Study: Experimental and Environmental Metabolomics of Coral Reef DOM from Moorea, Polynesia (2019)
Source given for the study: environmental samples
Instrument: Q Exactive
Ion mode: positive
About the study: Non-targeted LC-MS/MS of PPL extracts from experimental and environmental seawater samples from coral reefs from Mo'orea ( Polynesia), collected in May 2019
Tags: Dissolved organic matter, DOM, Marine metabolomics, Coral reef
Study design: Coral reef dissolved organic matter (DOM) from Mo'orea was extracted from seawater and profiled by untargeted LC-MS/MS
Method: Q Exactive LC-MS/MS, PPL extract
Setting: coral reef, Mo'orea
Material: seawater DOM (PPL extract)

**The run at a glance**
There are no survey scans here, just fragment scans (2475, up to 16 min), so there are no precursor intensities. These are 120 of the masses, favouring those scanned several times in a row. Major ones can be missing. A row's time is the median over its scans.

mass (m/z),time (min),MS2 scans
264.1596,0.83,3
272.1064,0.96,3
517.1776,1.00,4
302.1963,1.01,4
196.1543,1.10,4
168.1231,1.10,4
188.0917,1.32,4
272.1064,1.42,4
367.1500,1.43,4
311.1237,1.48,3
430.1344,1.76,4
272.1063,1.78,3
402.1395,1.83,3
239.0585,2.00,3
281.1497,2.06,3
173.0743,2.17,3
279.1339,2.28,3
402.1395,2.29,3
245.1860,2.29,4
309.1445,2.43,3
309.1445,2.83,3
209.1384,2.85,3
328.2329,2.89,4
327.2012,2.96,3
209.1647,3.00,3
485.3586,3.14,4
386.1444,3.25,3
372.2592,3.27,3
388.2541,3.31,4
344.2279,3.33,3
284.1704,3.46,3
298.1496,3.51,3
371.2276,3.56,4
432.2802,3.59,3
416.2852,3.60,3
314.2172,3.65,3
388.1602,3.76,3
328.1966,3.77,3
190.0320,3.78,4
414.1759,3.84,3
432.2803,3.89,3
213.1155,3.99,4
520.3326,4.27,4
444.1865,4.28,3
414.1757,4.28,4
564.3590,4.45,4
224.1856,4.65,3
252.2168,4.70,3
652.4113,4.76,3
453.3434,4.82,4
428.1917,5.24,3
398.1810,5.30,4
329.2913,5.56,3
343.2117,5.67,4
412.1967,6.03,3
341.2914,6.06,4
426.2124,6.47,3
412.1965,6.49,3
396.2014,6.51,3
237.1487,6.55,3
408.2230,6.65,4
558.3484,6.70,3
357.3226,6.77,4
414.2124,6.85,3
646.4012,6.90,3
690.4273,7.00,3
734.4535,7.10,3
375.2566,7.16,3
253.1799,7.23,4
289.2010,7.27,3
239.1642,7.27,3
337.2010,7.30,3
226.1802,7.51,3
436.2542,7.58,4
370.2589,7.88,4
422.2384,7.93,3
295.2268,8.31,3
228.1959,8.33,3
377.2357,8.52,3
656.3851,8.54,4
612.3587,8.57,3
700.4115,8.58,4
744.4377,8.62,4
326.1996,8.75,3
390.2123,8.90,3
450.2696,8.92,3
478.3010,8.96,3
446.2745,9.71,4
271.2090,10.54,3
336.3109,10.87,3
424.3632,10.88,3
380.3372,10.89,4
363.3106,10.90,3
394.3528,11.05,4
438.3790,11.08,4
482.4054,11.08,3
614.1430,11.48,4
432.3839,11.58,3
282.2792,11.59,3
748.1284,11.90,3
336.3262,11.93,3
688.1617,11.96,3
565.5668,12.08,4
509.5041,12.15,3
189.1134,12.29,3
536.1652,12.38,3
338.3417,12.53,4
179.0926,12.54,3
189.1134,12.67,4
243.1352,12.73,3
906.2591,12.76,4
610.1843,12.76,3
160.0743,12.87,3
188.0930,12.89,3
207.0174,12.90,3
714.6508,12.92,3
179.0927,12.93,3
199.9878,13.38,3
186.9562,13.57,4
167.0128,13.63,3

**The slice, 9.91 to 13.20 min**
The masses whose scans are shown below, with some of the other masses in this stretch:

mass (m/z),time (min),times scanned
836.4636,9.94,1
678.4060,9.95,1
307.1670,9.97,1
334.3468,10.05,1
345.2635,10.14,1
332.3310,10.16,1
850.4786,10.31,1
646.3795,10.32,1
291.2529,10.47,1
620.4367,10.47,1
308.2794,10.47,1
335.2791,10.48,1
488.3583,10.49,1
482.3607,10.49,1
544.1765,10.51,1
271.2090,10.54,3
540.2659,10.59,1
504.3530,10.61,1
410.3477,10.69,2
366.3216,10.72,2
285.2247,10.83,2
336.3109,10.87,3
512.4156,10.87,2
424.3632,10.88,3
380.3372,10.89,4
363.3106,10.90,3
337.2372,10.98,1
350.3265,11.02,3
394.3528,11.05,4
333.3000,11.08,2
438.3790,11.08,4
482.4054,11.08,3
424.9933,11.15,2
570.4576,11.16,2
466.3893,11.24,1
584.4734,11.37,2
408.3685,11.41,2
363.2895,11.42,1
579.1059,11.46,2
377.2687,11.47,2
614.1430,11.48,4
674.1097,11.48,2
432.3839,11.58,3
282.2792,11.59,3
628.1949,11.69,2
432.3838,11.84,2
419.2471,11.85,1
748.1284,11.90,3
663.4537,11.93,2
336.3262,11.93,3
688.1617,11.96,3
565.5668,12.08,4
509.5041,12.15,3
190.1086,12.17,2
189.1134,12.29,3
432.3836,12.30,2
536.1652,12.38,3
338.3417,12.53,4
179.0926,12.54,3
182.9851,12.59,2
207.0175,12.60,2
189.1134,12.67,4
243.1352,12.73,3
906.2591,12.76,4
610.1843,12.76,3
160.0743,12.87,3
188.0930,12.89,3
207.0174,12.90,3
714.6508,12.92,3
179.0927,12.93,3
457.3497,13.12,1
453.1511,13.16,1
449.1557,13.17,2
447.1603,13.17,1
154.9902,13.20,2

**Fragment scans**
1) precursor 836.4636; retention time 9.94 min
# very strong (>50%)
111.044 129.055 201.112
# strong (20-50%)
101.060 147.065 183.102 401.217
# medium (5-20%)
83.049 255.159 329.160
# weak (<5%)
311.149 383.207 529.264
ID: Likely formula C40H66O17 ([M+NH4]+, ion C40H70NO17+). (p = 0.81).
Structure candidates for C40H66O17 [M+NH4]+, most likely first:
- O=C(O)CCCCC(=O)OCCCCOC(=O)CCCCC(=O)OCCCCOC(=O)CCCCC(=O)OCCCCOC(=O)CCCCC(=O)OCCCCO (in silico) (0.20)
- not listed (0.80)
Peak formulas, by exact mass:
- 83.049 = C5H7O+
- 101.060 = C5H9O2+
- 111.044 = C6H7O2+
- 129.055 = C6H9O3+
- 147.065 = C6H11O4+
- 183.102 = C10H15O3+
- 201.112 = C10H17O4+
- 255.159 = C14H23O4+
- 329.160 = C16H25O7+
- 401.217 = C20H33O8+

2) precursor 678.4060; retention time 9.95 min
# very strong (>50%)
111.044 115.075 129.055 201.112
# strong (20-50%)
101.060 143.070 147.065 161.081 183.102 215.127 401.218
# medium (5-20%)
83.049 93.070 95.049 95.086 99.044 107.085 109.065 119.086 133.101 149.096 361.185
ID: Likely formula C33H56O13 ([M+NH4]+, ion C33H60NO13+). (p = 0.85).
Peak formulas, by exact mass:
- 83.049 = C5H7O+
- 93.070 = C7H9+
- 95.049 = C6H7O+
- 95.086 = C7H11+
- 99.044 = C5H7O2+
- 101.060 = C5H9O2+
- 107.085 = C8H11+
- 109.065 = C7H9O+
- 111.044 = C6H7O2+
- 115.075 = C6H11O2+
- 119.086 = C9H11+
- 129.055 = C6H9O3+
- 133.101 = C10H13+
- 143.070 = C7H11O3+
- 147.065 = C6H11O4+
- 149.096 = C10H13O+
- 161.081 = C7H13O4+
- 183.102 = C10H15O3+
- 201.112 = C10H17O4+
- 215.127 = C11H19O4+
- 361.185 = C17H29O8+
- 401.218 = C20H33O8+

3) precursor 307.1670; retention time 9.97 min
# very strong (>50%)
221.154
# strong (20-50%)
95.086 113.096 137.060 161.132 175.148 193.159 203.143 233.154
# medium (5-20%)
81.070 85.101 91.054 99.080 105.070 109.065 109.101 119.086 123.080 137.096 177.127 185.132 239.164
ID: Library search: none. No formula scored well. By mass alone: 161.132 C12H17+, 137.096 C9H13O+, 123.080 C8H11O+, 119.086 C9H11+, 113.096 C7H13O+, 109.101 C8H13+, 109.065 C7H9O+, 105.070 C8H9+, 99.080 C6H11O+, 95.086 C7H11+, 91.054 C7H7+, 85.101 C6H13+, 81.070 C6H9+.

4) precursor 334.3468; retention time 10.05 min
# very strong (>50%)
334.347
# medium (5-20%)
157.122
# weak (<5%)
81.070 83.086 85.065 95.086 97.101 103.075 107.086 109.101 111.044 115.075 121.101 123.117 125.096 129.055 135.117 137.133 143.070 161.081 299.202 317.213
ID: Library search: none. No formula scored well. By mass alone: 137.133 C10H17+, 135.117 C10H15+, 129.055 C6H9O3+, 125.096 C8H13O+, 123.117 C9H15+, 121.101 C9H13+, 115.075 C6H11O2+, 111.044 C6H7O2+, 109.101 C8H13+, 107.086 C8H11+, 103.075 C5H11O2+, 97.101 C7H13+, 95.086 C7H11+, 85.065 C5H9O+, 83.086 C6H11+, 81.070 C6H9+.

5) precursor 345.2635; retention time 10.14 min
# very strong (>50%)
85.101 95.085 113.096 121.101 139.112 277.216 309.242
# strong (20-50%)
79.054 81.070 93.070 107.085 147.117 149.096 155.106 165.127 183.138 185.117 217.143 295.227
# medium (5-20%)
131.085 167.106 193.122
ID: A weak lead: FA 18:1;O3 methyl ester, C19H36O5, [M+H]+. (p = 0.54).
Peak formulas, by exact mass:
- 79.054 = C6H7+
- 81.070 = C6H9+
- 85.101 = C6H13+
- 93.070 = C7H9+
- 95.085 = C7H11+
- 107.085 = C8H11+
- 113.096 = C7H13O+
- 121.101 = C9H13+
- 131.085 = C10H11+
- 139.112 = C9H15O+
- 147.117 = C11H15+
- 149.096 = C10H13O+
- 155.106 = C9H15O2+
- 165.127 = C11H17O+
- 167.106 = C10H15O2+
- 183.138 = C11H19O2+
- 185.117 = C10H17O3+
- 217.143 = C11H21O4+
- 277.216 = C18H29O2+
- 295.227 = C18H31O3+
- 309.242 = C19H33O3+ (loss of 2 H2O)

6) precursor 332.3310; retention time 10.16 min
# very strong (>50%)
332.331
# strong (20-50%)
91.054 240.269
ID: Tentatively Benzyl-dimethyl-tetradecylammonium, CCCCCCCCCCCCCC[N+](C)(C)Cc1ccccc1 or a related isomer (C23H42N, [M]+). (p = 0.66).
Structure candidates for C23H42N [M]+, most likely first:
- Benzyl-dimethyl-tetradecylammonium, CCCCCCCCCCCCCC[N+](C)(C)Cc1ccccc1 (0.32)
- not listed (0.68)
Peak formulas, by exact mass:
- 91.054 = C7H7+
- 240.269 = C16H34N+ (loss of C7H8)
- 332.331 = C23H42N+ (precursor)

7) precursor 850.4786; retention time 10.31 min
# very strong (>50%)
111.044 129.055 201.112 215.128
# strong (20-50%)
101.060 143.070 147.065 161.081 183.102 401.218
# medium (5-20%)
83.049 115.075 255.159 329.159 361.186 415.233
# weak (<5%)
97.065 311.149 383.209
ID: Likely formula C41H68O17 ([M+NH4]+, ion C41H72NO17+). (p = 0.71).
Peak formulas, by exact mass:
- 83.049 = C5H7O+
- 97.065 = C6H9O+
- 101.060 = C5H9O2+
- 111.044 = C6H7O2+
- 115.075 = C6H11O2+
- 129.055 = C6H9O3+
- 143.070 = C7H11O3+
- 147.065 = C6H11O4+
- 161.081 = C7H13O4+
- 183.102 = C10H15O3+
- 201.112 = C10H17O4+
- 215.128 = C11H19O4+
- 255.159 = C14H23O4+
- 311.149 = C16H23O6+
- 329.159 = C16H25O7+
- 361.186 = C17H29O8+
- 401.218 = C20H33O8+
- 415.233 = C21H35O8+

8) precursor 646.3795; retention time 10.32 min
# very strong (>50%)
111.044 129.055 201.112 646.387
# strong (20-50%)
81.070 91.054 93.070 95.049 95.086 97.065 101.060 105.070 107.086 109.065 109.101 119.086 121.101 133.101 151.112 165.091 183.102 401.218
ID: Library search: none. Formula candidates: C32H56NO12+, score 0.78. Assuming C32H56NO12+: fragments: 401.218 C20H33O8+, 201.112 C10H17O4+, 183.102 C10H15O3+, 165.091 C10H13O2+, 151.112 C10H15O+, 133.101 C10H13+, 129.055 C6H9O3+, 121.101 C9H13+, 119.086 C9H11+, 111.044 C6H7O2+, 109.101 C8H13+, 109.065 C7H9O+, 107.086 C8H11+, 105.070 C8H9+, 101.060 C5H9O2+, 97.065 C6H9O+, 95.086 C7H11+, 95.049 C6H7O+, 93.070 C7H9+, 91.054 C7H7+, 81.070 C6H9+.

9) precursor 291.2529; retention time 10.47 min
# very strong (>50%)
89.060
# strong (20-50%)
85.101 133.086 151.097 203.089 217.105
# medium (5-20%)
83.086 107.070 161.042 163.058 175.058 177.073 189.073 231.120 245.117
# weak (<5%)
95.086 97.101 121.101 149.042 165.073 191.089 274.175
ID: Tentatively 2-[2-(2-decoxyethoxy)ethoxy]ethanol, CCCCCCCCCCOCCOCCOCCO or a related isomer (C16H34O4, [M+H]+). (p = 0.54). Likely class: Organooxygen compounds.
Peak formulas, by exact mass:
- 83.086 = C6H11+
- 85.101 = C6H13+
- 95.086 = C7H11+
- 97.101 = C7H13+
- 107.070 = C4H11O3+
- 151.097 = C6H15O4+

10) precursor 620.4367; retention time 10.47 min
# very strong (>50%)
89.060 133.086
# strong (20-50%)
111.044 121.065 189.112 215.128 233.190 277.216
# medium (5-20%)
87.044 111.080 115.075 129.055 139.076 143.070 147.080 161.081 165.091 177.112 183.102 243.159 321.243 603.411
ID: Tentatively CCCCCCCCc1ccc(OCCOCCOCCOCCOCCOCCOCCOCCOCCO)cc1 or a related isomer (C32H58O10, [M+NH4]+). (p = 0.51).
Peak formulas, by exact mass:
- 87.044 = C4H7O2+
- 89.060 = C4H9O2+
- 111.044 = C6H7O2+
- 111.080 = C7H11O+
- 115.075 = C6H11O2+
- 121.065 = C8H9O+
- 129.055 = C6H9O3+
- 133.086 = C6H13O3+
- 139.076 = C8H11O2+
- 143.070 = C7H11O3+
- 147.080 = C10H11O+
- 161.081 = C7H13O4+
- 165.091 = C10H13O2+
- 177.112 = C8H17O4+
- 183.102 = C10H15O3+
- 189.112 = C9H17O4+
- 215.128 = C11H19O4+
- 233.190 = C16H25O+
- 243.159 = C13H23O4+
- 277.216 = C18H29O2+
- 321.243 = C20H33O3+
- 603.411 = C32H59O10+ (loss of NH3)

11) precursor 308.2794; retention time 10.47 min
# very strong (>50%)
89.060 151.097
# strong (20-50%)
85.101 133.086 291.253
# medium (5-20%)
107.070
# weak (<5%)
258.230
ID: Appears at about the same time as scan 9, and together they fit one molecule, C16H34O4, as [M+H]+ there and [M+NH4]+ here. Tentatively 2-[2-(2-decoxyethoxy)ethoxy]ethanol, CCCCCCCCCCOCCOCCOCCO or a related isomer (C16H34O4, [M+NH4]+). (p = 0.56). Likely class: Organooxygen compounds.
Peak formulas, by exact mass:
- 85.101 = C6H13+
- 107.070 = C4H11O3+
- 151.097 = C6H15O4+
- 291.253 = C16H35O4+ (loss of NH3)

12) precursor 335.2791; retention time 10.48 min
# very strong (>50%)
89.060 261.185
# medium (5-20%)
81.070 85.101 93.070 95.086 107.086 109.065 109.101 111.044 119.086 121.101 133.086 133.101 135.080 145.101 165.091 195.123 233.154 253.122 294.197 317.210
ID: Likely formula C18H38O5 ([M+H]+, ion C18H39O5+). (p = 0.96).
Structure candidates for C18H38O5 [M+H]+, most likely first:
- 2-[2-[2-(2-decoxyethoxy)ethoxy]ethoxy]ethanol, CCCCCCCCCCOCCOCCOCCOCCO (0.20)
- not listed (0.80)
Peak formulas, by exact mass:
- 81.070 = C6H9+
- 85.101 = C6H13+
- 93.070 = C7H9+
- 95.086 = C7H11+
- 107.086 = C8H11+
- 109.065 = C7H9O+
- 109.101 = C8H13+
- 111.044 = C6H7O2+
- 119.086 = C9H11+
- 121.101 = C9H13+
- 133.101 = C10H13+
- 135.080 = C9H11O+
- 145.101 = C11H13+
- 195.123 = C8H19O5+

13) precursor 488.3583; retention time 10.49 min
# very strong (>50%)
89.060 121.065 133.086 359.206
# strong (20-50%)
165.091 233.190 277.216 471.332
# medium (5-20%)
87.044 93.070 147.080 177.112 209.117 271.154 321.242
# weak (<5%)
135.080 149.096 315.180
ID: Likely CC(C)(C)CC(C)(C)c1ccc(OCCOCCOCCOCCOCCOCCO)cc1 (C26H46O7, [M+NH4]+). (p = 0.78).
Structure candidates for C26H46O7 [M+NH4]+, most likely first:
- CC(C)(C)CC(C)(C)c1ccc(OCCOCCOCCOCCOCCOCCO)cc1 (0.78)
- not listed (0.22)
Peak formulas, by exact mass:
- 87.044 = C4H7O2+
- 93.070 = C7H9+
- 121.065 = C8H9O+
- 147.080 = C10H11O+
- 149.096 = C10H13O+
- 165.091 = C10H13O2+
- 209.117 = C12H17O3+
- 233.190 = C16H25O+ (*CCOc1ccc(C(C)(C)CC(C)(C)C)cc1)
- 271.154 = C14H23O5+
- 315.180 = C16H27O6+
- 359.206 = C18H31O7+ (*c1ccc(OCCOCCOCCOCCOCCOCCO)cc1)
- 471.332 = C26H47O7+ (loss of NH3)

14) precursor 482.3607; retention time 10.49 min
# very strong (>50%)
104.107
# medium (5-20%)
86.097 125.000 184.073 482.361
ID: Likely the lipid LPC O-16:0 (C24H52NO6P, [M+H]+). (p = 0.84).
Peak formulas, by exact mass:
- 86.097 = C5H12N+
- 104.107 = C5H14NO+
- 125.000 = C2H6O4P+
- 184.073 = C5H15NO4P+
- 482.361 = C24H53NO6P+ (precursor)

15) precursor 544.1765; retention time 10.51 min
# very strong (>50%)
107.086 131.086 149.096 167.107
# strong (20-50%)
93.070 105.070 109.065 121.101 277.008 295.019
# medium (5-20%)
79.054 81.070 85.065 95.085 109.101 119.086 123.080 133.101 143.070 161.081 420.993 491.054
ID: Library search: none. Formula candidates: C18H36NNaO14P+, score 0.13. By mass alone: 161.081 C7H13O4+, 149.096 C10H13O+, 143.070 C7H11O3+, 133.101 C10H13+, 131.086 C10H11+, 123.080 C8H11O+, 121.101 C9H13+, 119.086 C9H11+, 109.101 C8H13+, 109.065 C7H9O+, 107.086 C8H11+, 105.070 C8H9+, 95.085 C7H11+, 93.070 C7H9+, 85.065 C5H9O+, 81.070 C6H9+, 79.054 C6H7+.

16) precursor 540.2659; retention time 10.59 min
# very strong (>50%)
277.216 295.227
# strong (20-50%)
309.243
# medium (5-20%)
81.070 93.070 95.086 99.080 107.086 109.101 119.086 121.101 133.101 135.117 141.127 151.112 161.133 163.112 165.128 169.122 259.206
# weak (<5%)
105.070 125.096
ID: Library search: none. Formula candidates: C23H42NO13+, score 0.60. If right, neutral C23H38O13, [M+NH4]+. Assuming C23H42NO13+: assigned product ions: 309.243 C19H33O3+, 295.227 C18H31O3+, 277.216 C18H29O2+, 259.206 C18H27O+, 169.122 C10H17O2+, 165.128 C11H17O+, 163.112 C11H15O+, 161.133 C12H17+, 151.112 C10H15O+, 141.127 C9H17O+, 135.117 C10H15+, 133.101 C10H13+, 125.096 C8H13O+, 121.101 C9H13+, 119.086 C9H11+, 109.101 C8H13+, 107.086 C8H11+, 105.070 C8H9+, 99.080 C6H11O+, 95.086 C7H11+, 93.070 C7H9+, 81.070 C6H9+.

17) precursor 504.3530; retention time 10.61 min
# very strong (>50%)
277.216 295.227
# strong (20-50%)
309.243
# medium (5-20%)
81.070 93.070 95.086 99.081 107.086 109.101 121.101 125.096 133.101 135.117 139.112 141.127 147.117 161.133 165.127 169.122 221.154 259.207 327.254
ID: Likely formula C26H46O8 ([M+NH4]+, ion C26H50NO8+). (p = 0.85).
Peak formulas, by exact mass:
- 81.070 = C6H9+
- 93.070 = C7H9+
- 95.086 = C7H11+
- 99.081 = C6H11O+
- 107.086 = C8H11+
- 109.101 = C8H13+
- 121.101 = C9H13+
- 125.096 = C8H13O+
- 133.101 = C10H13+
- 135.117 = C10H15+
- 139.112 = C9H15O+
- 141.127 = C9H17O+
- 147.117 = C11H15+
- 161.133 = C12H17+
- 165.127 = C11H17O+
- 169.122 = C10H17O2+
- 221.154 = C14H21O2+
- 259.207 = C18H27O+
- 277.216 = C18H29O2+
- 295.227 = C18H31O3+
- 309.243 = C19H33O3+
- 327.254 = C19H35O4+

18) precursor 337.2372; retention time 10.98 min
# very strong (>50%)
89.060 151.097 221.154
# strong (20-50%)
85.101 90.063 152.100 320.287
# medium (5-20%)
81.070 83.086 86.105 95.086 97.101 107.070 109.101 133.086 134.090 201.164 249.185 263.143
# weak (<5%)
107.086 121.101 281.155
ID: Likely formula C20H32O4 ([M+H]+, ion C20H33O4+). (p = 0.85).
Peak formulas, by exact mass:
- 81.070 = C6H9+
- 83.086 = C6H11+
- 85.101 = C6H13+
- 95.086 = C7H11+
- 97.101 = C7H13+
- 107.070 = C4H11O3+
- 107.086 = C8H11+
- 109.101 = C8H13+
- 121.101 = C9H13+
- 151.097 = C6H15O4+
- 201.164 = C15H21+
- 221.154 = C14H21O2+
- 249.185 = C16H25O2+ (loss of C4H8O2)

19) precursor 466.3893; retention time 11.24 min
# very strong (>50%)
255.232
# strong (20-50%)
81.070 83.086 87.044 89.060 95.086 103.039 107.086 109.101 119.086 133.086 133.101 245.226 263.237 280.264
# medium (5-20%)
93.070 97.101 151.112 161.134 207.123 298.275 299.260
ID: Best ion formula, uncertain: C28H52NO4+. (p = 0.57).
Peak formulas, by exact mass:
- 81.070 = C6H9+
- 83.086 = C6H11+
- 87.044 = C4H7O2+
- 93.070 = C7H9+
- 95.086 = C7H11+
- 97.101 = C7H13+
- 103.039 = C4H7O3+
- 107.086 = C8H11+
- 109.101 = C8H13+
- 119.086 = C9H11+
- 133.101 = C10H13+
- 151.112 = C10H15O+
- 245.226 = C18H29+
- 255.232 = C16H31O2+
- 263.237 = C18H31O+
- 280.264 = C18H34NO+
- 298.275 = C18H36NO2+

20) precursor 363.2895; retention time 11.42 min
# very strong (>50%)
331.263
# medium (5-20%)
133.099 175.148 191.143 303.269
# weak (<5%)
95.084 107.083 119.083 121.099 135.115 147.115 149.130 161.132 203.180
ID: Ion formula C23H39O3+; adduct and structure open. A better scan would help confirm this. (p = 0.92).
Peak formulas, by exact mass:
- 175.148 = C13H19+
- 191.143 = C13H19O+
- 303.269 = C21H35O+ (loss of C2H4O2)
- 331.263 = C22H35O2+ (loss of CH4O)

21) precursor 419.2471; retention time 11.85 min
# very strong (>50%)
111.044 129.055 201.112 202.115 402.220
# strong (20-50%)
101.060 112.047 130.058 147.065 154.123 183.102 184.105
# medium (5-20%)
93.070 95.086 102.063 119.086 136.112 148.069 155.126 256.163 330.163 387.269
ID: Ion formula C20H36NO8+; adduct and structure open. What was isolated is the M+1 isotope of that ion. (p = 0.96)

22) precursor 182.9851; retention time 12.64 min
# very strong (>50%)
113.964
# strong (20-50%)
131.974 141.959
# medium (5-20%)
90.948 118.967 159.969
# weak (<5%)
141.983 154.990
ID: Reads as inorganic or metal-containing ion. (p = 0.80)

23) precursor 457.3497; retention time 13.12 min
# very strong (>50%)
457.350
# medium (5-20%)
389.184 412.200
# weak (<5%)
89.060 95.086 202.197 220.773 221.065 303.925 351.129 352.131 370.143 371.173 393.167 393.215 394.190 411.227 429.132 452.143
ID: Best ion formula, uncertain: C24H50NaO6+. Another ion of the same compound would help confirm this.

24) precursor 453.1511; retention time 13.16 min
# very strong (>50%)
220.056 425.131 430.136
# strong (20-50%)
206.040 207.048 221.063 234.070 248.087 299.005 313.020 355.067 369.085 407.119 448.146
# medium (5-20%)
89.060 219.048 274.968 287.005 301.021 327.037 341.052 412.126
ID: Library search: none. No formula scored well. By mass alone: 89.060 C4H9O2+.

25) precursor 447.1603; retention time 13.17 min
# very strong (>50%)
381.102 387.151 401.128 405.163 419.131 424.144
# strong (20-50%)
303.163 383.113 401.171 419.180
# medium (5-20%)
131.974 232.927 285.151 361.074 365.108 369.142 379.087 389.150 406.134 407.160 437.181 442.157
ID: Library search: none. No formula scored well.

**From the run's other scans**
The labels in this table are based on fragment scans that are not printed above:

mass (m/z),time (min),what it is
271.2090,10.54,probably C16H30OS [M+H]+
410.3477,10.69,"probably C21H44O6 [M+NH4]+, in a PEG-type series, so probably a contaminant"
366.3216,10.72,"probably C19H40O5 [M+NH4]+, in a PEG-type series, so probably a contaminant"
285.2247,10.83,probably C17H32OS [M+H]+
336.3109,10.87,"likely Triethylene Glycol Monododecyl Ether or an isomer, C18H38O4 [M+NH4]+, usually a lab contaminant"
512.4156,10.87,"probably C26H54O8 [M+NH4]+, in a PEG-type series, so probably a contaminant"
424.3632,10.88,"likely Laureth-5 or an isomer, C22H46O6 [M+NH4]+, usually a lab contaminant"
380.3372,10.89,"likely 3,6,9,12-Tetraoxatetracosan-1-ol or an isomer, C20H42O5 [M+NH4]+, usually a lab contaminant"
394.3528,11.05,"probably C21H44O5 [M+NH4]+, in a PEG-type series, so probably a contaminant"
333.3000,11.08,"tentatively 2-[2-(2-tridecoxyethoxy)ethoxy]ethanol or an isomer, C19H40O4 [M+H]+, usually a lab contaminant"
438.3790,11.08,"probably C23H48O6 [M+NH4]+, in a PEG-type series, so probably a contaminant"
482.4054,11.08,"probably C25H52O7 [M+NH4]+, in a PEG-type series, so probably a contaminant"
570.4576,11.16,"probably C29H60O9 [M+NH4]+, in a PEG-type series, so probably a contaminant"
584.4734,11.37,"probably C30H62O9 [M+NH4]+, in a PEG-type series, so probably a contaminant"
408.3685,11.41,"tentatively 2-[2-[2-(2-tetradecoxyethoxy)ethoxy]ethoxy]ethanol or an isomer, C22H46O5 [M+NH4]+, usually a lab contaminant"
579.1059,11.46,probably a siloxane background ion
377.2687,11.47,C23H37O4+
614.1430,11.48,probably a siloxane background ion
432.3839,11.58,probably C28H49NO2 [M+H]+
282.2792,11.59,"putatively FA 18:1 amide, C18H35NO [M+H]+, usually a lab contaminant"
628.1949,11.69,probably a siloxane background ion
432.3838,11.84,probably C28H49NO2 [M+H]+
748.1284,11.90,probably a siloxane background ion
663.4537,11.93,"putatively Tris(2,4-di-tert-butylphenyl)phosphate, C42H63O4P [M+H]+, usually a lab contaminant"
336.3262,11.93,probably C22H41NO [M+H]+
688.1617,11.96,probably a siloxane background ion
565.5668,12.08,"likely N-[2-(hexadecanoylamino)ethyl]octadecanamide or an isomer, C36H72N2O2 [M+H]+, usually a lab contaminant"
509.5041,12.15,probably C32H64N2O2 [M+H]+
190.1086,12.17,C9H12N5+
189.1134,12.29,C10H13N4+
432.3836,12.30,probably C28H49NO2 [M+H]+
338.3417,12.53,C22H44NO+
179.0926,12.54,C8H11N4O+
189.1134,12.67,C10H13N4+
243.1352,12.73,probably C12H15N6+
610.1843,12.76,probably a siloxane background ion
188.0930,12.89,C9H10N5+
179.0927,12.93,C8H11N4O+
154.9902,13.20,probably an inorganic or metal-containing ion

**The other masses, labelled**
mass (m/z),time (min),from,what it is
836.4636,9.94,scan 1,probably C40H66O17 [M+NH4]+
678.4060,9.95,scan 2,probably C33H56O13 [M+NH4]+
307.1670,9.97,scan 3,unassigned
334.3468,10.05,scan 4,unassigned
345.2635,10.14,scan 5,"tentatively FA 18:1;O3 methyl ester, C19H36O5 [M+H]+"
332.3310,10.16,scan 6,"tentatively Benzyl-dimethyl-tetradecylammonium or an isomer, C23H42N [M]+, usually a lab contaminant"
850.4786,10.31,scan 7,probably C41H68O17 [M+NH4]+
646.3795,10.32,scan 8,unassigned
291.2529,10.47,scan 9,"tentatively 2-[2-(2-decoxyethoxy)ethoxy]ethanol or an isomer, C16H34O4 [M+H]+, usually a lab contaminant"
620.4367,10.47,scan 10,"tentatively CCCCCCCCc1ccc(OCCOCCOCCOCCOCCOCCOCCOCCOCCO)cc1 or an isomer, C32H58O10 [M+NH4]+, usually a lab contaminant"
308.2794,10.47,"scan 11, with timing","probably [M+NH4]+ of the molecule that gives 291.2529 (tentatively 2-[2-(2-decoxyethoxy)ethoxy]ethanol or an isomer), usually a lab contaminant"
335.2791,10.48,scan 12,probably C18H38O5 [M+H]+
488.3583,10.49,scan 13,"likely CC(C)(C)CC(C)(C)c1ccc(OCCOCCOCCOCCOCCOCCO)cc1, C26H46O7 [M+NH4]+, usually a lab contaminant"
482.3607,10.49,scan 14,"likely LPC O-16:0, C24H52NO6P [M+H]+"
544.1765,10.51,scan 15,unassigned
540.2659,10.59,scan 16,unassigned
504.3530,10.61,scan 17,probably C26H46O8 [M+NH4]+
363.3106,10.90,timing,"probably [M+H]+ of the molecule that gives 380.3372 (likely 3,6,9,12-Tetraoxatetracosan-1-ol or an isomer), usually a lab contaminant"
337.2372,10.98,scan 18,probably C20H32O4 [M+H]+
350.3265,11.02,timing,"probably [M+NH4]+ of the molecule that gives 333.3000 (tentatively 2-[2-(2-tridecoxyethoxy)ethoxy]ethanol or an isomer), usually a lab contaminant"
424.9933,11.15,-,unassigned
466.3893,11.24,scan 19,tentatively C28H52NO4+
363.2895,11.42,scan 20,probably C23H39O3+
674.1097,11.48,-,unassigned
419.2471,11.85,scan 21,perhaps an isotope peak of C20H36NO8+
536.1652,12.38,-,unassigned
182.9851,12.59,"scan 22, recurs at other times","probably an inorganic or metal-containing ion (perhaps background, or a peak's tail)"
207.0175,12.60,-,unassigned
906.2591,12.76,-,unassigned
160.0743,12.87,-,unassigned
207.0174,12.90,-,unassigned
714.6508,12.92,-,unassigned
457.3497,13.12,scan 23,tentatively C24H50NaO6+
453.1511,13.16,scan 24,unassigned
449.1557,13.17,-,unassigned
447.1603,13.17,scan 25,unassigned

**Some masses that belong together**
- At 10.47 min, 2 masses probably come from one molecule, tentatively 2-[2-(2-decoxyethoxy)ethoxy]ethanol or an isomer (C16H34O4), usually a lab contaminant: 291.2529 [M+H]+ and 308.2794 [M+NH4]+.
- At 10.89 min, 2 masses probably come from one molecule, likely 3,6,9,12-Tetraoxatetracosan-1-ol or an isomer (C20H42O5), usually a lab contaminant: 380.3372 [M+NH4]+ and 363.3106 [M+H]+.
- At 11.08 min, 2 masses probably come from one molecule, tentatively 2-[2-(2-tridecoxyethoxy)ethoxy]ethanol or an isomer (C19H40O4), usually a lab contaminant: 333.3000 [M+H]+ and 350.3265 [M+NH4]+.